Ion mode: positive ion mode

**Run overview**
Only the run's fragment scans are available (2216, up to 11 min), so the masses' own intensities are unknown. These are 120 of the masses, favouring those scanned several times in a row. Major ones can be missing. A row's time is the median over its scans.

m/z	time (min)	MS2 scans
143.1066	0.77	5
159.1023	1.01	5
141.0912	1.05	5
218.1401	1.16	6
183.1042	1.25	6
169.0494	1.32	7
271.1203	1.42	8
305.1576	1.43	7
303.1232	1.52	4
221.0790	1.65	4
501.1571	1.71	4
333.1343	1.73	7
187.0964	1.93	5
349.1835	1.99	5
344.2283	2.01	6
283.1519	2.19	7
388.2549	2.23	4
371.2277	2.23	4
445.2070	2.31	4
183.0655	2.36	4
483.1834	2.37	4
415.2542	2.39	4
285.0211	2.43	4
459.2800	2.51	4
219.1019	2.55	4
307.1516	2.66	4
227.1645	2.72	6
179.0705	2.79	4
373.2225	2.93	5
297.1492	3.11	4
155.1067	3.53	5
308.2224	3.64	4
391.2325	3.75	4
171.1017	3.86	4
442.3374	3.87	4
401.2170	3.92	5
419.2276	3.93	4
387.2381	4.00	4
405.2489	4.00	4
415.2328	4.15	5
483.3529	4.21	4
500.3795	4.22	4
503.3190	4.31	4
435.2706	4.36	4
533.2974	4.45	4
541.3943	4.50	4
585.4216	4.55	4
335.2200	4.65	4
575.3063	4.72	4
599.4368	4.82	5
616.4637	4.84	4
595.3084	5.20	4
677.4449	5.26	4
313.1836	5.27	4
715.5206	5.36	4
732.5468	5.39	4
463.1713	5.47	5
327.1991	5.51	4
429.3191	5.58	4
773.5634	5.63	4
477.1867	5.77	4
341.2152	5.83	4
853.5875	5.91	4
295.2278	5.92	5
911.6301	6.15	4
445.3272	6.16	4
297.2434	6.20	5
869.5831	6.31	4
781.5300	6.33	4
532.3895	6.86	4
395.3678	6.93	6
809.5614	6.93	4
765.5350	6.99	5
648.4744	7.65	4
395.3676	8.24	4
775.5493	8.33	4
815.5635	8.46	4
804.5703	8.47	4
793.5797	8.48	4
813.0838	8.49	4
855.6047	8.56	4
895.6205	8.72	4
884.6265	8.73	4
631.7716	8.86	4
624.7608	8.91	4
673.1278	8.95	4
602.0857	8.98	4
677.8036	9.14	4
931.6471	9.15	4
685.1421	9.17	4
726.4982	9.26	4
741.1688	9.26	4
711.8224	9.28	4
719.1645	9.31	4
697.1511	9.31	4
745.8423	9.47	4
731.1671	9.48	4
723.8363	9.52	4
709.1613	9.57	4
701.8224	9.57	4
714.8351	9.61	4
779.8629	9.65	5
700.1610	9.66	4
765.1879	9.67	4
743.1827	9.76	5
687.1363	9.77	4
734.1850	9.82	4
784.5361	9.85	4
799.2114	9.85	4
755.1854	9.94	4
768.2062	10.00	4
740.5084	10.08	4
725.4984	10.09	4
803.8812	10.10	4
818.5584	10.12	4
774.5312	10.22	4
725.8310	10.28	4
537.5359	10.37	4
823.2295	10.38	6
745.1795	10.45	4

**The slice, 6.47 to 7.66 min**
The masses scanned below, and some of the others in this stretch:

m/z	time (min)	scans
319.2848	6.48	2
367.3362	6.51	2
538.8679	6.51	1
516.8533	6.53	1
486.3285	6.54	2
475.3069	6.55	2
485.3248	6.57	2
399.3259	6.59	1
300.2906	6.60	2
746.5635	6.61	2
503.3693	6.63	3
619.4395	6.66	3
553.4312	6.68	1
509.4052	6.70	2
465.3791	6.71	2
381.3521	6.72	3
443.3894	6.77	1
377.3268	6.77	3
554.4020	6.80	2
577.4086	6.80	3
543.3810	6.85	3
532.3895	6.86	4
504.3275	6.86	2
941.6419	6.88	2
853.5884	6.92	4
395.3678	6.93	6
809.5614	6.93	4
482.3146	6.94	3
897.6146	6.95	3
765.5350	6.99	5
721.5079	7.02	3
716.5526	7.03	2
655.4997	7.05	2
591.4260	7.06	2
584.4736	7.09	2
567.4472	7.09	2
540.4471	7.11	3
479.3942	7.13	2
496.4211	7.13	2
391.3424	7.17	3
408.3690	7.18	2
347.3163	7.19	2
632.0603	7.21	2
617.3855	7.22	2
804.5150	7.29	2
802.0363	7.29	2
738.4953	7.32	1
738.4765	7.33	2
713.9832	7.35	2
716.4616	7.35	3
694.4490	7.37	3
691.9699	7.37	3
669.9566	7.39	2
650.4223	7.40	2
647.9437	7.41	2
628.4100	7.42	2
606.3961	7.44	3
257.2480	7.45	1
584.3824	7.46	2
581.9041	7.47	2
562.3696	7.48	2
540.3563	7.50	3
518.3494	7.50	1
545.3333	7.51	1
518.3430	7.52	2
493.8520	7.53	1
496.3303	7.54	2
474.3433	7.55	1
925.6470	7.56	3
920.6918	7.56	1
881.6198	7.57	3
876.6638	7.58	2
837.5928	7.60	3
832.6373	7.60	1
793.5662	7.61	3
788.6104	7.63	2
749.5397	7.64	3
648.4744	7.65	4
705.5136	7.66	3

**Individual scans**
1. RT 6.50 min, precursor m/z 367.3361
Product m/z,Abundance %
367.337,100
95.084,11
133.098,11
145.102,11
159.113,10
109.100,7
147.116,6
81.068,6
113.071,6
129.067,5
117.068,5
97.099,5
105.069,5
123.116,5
Ion formula C27H43+; adduct and structure open.

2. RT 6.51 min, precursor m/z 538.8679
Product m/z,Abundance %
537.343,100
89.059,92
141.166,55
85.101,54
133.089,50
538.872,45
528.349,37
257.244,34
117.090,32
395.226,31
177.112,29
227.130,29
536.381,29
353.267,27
Fragments with one fitting formula: 89.059 C4H9O2+, 85.101 C6H13+. Possible markers: 89.059 (polyethylene glycol unit). No formula scored well. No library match.

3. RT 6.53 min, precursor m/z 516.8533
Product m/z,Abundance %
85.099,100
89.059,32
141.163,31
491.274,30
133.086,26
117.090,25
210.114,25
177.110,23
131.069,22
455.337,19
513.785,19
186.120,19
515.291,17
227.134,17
Fragments with one fitting formula: 141.163 C10H21+, 133.086 C6H13O3+, 89.059 C4H9O2+. Possible markers: 133.086 (polyethylene glycol unit), 89.059 (polyethylene glycol unit). No formula scored well. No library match.

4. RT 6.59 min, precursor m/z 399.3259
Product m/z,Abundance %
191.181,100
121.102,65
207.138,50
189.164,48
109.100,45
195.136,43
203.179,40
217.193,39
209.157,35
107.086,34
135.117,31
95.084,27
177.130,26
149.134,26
Tentative composition C27H43O2+. This scan alone may not settle the call.

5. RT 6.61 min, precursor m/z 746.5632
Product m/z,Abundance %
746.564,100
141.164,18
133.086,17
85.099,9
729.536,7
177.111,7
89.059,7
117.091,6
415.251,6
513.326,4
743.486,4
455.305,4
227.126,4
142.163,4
C37H80NO13+; most likely C37H76O13 as [M+NH4]+. No structure assigned.

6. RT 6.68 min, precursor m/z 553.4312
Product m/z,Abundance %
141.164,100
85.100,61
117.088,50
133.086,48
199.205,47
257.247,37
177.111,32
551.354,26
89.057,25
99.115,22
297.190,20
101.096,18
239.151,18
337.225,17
C29H61O9+; most likely C29H60O9 as [M+H]+. No structure assigned. Likely class: Organooxygen compounds.
Candidates for C29H60O9 [M+H]+, with the chance of each: CCCCCCCCCCOCC(C)OCC(C)OCC(C)OCCOCCOCCOCCOCCO (in silico) (0.17); something else (0.83)
Fragment ions: 85.100 = C6H13+; 101.096 = C6H13O+; 133.086 = C6H13O3+; 141.164 = C10H21+; 177.111 = C8H17O4+; 199.205 = C13H27O+; 257.247 = C16H33O2+; 297.190 = C13H29O7+

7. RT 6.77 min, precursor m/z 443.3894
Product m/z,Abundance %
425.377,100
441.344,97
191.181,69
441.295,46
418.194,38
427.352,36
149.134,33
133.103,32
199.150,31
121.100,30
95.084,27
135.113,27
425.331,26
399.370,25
Tentative composition C30H51O2+.

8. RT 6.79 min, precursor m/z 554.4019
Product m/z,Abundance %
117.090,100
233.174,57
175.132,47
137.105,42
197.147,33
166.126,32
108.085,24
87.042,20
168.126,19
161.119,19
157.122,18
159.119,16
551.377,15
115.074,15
Fragments with one fitting formula: 157.122 C9H17O2+. No formula scored well. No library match.

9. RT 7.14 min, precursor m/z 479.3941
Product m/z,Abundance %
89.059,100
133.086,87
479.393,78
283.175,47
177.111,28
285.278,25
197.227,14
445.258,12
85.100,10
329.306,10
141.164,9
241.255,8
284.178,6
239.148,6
C26H55O7+; most likely C26H54O7 as [M+H]+. No structure assigned. Likely class: Organooxygen compounds.
Candidates for C26H54O7 [M+H]+, with the chance of each: 3,6,9,12,15,18-Hexaoxadotriacontan-1-ol, CCCCCCCCCCCCCCOCCOCCOCCOCCOCCOCCO (0.47); something else (0.53)
Fragment ions: 85.100 = C6H13+; 141.164 = C10H21+; 197.227 = C14H29+; 239.148 = C10H23O6+; 283.175 = C12H27O7+; 285.278 = C18H37O2+; 479.393 = C26H55O7+ (precursor)

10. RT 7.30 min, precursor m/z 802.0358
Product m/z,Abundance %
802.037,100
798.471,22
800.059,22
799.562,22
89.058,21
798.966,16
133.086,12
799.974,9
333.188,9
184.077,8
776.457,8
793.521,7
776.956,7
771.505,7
Fragments with one fitting formula: 133.086 C6H13O3+. Possible markers: 133.086 (polyethylene glycol unit). No formula scored well. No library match.

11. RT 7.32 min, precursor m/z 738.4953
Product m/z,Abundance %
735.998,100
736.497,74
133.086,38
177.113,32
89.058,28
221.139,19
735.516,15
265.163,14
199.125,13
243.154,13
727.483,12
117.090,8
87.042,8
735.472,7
Fragments with one fitting formula: 133.086 C6H13O3+. Possible markers: 133.086 (polyethylene glycol unit). No formula scored well. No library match.

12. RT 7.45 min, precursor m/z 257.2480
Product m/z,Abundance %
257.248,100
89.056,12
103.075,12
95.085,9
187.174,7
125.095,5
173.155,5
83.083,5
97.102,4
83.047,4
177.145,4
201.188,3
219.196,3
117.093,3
Ion formula C16H33O2+; adduct and structure open.

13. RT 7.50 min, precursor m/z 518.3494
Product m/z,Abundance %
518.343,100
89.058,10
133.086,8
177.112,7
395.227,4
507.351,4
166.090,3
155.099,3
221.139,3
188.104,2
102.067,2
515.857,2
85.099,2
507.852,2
Fragments with one fitting formula: 133.086 C6H13O3+. Possible markers: 133.086 (polyethylene glycol unit). No formula scored well. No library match.

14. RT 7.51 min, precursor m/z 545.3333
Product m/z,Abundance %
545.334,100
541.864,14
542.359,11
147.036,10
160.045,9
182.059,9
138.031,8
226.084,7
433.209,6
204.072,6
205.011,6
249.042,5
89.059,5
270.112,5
Fragments with one fitting formula: 89.059 C4H9O2+. Possible markers: 89.059 (polyethylene glycol unit). No formula scored well. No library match.

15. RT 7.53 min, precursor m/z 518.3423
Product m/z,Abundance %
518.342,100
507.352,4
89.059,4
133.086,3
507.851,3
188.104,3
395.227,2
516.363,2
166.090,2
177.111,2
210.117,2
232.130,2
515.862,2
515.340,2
Fragments with one fitting formula: 133.086 C6H13O3+. Possible markers: 133.086 (polyethylene glycol unit). No formula scored well. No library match.

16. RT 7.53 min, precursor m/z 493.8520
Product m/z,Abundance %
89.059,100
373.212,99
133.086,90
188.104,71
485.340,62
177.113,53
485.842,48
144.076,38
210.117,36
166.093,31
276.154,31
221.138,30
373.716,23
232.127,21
Fragments with one fitting formula: 144.076 C5H10N3O2+, 133.086 C6H13O3+. Possible markers: 133.086 (polyethylene glycol unit). No formula scored well. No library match.

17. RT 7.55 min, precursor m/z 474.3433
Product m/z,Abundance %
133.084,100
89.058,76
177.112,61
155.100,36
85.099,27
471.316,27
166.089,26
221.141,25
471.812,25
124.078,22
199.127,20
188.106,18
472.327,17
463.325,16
No formula scored well. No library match.

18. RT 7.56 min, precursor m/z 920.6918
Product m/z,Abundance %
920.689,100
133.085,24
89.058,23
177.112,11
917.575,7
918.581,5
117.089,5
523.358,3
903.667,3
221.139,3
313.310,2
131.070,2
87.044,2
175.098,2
Tentative composition C46H98NO16+. This scan alone may not settle the call.

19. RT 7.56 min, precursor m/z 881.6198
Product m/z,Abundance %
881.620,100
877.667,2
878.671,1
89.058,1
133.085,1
Tentative composition C44H90NaO15+. This ion alone may not settle the call.

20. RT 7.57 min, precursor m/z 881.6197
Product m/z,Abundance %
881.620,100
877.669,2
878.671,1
Tentative composition C44H90NaO15+. This ion alone may not settle the call.

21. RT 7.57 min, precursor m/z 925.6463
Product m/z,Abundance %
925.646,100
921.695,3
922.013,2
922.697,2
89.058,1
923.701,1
Tentative composition C46H94NaO16+. This ion alone may not settle the call.

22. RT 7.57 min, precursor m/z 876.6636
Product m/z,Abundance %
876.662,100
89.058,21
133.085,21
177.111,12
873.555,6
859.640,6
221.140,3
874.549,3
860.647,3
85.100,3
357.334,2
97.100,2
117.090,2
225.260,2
Tentative composition C44H94NO15+. This scan alone may not settle the call.

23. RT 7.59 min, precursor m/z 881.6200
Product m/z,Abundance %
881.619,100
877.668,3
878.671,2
Tentative composition C44H90NaO15+. This ion alone may not settle the call.

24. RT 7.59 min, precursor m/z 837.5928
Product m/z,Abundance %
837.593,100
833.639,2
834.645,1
Tentative composition C42H86NaO14+. This ion alone may not settle the call.

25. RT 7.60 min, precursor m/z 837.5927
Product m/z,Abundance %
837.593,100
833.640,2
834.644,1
Ion formula C42H86NaO14+; adduct and structure open. This ion alone may not settle the call.

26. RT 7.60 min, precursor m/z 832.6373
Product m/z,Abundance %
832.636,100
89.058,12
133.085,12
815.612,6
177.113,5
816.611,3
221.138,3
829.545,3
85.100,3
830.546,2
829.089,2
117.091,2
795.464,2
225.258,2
Tentative composition C42H90NO14+. This scan alone may not settle the call.

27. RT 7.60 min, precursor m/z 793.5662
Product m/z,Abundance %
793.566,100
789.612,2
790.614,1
Tentative composition C40H82NaO13+. This ion alone may not settle the call.

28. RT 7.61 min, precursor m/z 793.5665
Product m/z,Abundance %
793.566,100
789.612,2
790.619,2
Tentative composition C40H82NaO13+. This ion alone may not settle the call.

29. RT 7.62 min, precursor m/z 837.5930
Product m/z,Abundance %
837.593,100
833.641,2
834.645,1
Tentative composition C42H86NaO14+. This ion alone may not settle the call.

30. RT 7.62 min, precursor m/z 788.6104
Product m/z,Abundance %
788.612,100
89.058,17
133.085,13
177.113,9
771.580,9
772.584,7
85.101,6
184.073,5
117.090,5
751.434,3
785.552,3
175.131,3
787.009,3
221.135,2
Fragments with one fitting formula: 85.101 C6H13+. No formula scored well. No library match.

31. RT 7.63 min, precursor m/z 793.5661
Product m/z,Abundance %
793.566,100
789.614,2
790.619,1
Tentative composition C40H82NaO13+. This ion alone may not settle the call.

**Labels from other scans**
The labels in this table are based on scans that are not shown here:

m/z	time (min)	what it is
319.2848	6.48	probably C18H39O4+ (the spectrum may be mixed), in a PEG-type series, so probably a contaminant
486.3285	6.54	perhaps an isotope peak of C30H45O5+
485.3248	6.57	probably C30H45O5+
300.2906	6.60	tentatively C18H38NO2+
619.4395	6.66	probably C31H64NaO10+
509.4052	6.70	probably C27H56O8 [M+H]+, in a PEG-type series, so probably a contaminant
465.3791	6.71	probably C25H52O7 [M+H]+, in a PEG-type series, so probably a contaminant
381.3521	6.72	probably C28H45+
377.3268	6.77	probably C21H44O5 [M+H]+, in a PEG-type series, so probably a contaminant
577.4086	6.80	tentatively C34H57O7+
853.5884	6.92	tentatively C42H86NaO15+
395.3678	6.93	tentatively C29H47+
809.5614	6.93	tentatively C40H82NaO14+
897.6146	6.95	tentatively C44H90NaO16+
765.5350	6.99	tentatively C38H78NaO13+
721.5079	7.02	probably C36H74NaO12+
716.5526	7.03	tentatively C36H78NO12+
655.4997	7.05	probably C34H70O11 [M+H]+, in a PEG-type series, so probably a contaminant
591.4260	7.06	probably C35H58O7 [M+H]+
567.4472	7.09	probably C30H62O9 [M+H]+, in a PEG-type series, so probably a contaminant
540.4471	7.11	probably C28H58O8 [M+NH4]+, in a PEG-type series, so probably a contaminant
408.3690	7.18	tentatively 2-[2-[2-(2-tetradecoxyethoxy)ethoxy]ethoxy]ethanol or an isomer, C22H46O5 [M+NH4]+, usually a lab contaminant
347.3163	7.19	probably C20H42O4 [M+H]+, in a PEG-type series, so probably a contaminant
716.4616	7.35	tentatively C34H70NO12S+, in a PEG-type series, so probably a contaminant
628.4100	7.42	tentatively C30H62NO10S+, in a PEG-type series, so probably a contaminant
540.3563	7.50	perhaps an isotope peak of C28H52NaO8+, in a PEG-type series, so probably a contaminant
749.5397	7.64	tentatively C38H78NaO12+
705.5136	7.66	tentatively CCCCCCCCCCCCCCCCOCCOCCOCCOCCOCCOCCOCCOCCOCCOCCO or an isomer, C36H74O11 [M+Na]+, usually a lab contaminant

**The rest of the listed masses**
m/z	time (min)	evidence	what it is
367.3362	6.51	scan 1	probably C27H43+
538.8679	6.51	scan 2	unknown
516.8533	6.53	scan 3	unknown
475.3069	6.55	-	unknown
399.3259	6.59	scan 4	tentatively C27H43O2+
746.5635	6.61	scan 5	probably C37H76O13 [M+NH4]+
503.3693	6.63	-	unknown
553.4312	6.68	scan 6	probably C29H60O9 [M+H]+, in a PEG-type series, so probably a contaminant
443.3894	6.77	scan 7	tentatively C30H51O2+
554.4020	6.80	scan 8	unknown
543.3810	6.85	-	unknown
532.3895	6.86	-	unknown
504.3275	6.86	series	likely an ethoxylated polymer, one of a series with steps of C2H4O
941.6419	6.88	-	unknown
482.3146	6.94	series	likely an ethoxylated polymer, one of a series with steps of C2H4O
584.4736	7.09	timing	probably [M+NH4]+ of the molecule that gives 567.4472 (C30H62O9), in a PEG-type series, so probably a contaminant
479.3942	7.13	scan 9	probably C26H54O7 [M+H]+, in a PEG-type series, so probably a contaminant
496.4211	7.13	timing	probably [M+NH4]+ of the molecule that gives 479.3942 (C26H54O7), in a PEG-type series, so probably a contaminant
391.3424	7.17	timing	probably [M+H]+ of the molecule that gives 408.3690 (C22H46O5), usually a lab contaminant
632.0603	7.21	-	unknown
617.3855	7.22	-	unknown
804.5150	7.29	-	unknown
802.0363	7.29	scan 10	unknown
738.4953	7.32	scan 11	unknown
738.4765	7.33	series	likely an ethoxylated polymer, one of a series with steps of C2H4O
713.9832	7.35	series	likely an ethoxylated polymer, one of a series with steps of C2H4O
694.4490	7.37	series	likely an ethoxylated polymer, one of a series with steps of C2H4O
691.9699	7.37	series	likely an ethoxylated polymer, one of a series with steps of C2H4O
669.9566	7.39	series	likely an ethoxylated polymer, one of a series with steps of C2H4O
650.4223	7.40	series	likely an ethoxylated polymer, one of a series with steps of C2H4O
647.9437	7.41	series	likely an ethoxylated polymer, one of a series with steps of C2H4O
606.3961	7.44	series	likely an ethoxylated polymer, one of a series with steps of C2H4O
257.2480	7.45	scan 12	probably C16H33O2+
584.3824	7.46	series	likely an ethoxylated polymer, one of a series with steps of C2H4O
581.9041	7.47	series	likely an ethoxylated polymer, one of a series with steps of C2H4O
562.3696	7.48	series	likely an ethoxylated polymer, one of a series with steps of C2H4O
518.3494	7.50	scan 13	unknown
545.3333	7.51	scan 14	unknown
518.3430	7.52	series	likely an ethoxylated polymer, one of a series with steps of C2H4O
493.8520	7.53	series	likely an ethoxylated polymer, one of a series with steps of C2H4O
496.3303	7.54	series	likely an ethoxylated polymer, one of a series with steps of C2H4O
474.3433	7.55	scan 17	unknown
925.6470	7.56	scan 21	tentatively C46H94NaO16+
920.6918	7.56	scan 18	tentatively C46H98NO16+
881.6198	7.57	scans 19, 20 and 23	tentatively C44H90NaO15+
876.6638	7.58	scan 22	tentatively C44H94NO15+
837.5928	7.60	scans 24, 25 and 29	tentatively C42H86NaO14+
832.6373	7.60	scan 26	tentatively C42H90NO14+
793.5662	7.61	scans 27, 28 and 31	tentatively C40H82NaO13+
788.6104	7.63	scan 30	unknown
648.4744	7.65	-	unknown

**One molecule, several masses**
- At 7.09 min, 2 masses probably come from one molecule, C30H62O9, in a PEG-type series, so probably a contaminant: 567.4472 [M+H]+ and 584.4736 [M+NH4]+.
- At 7.13 min, 2 masses probably come from one molecule, C26H54O7, in a PEG-type series, so probably a contaminant: 479.3942 [M+H]+ and 496.4211 [M+NH4]+.
- At 7.18 min, 2 masses probably come from one molecule, tentatively 2-[2-[2-(2-tetradecoxyethoxy)ethoxy]ethoxy]ethanol or an isomer (C22H46O5), usually a lab contaminant: 408.3690 [M+NH4]+ and 391.3424 [M+H]+.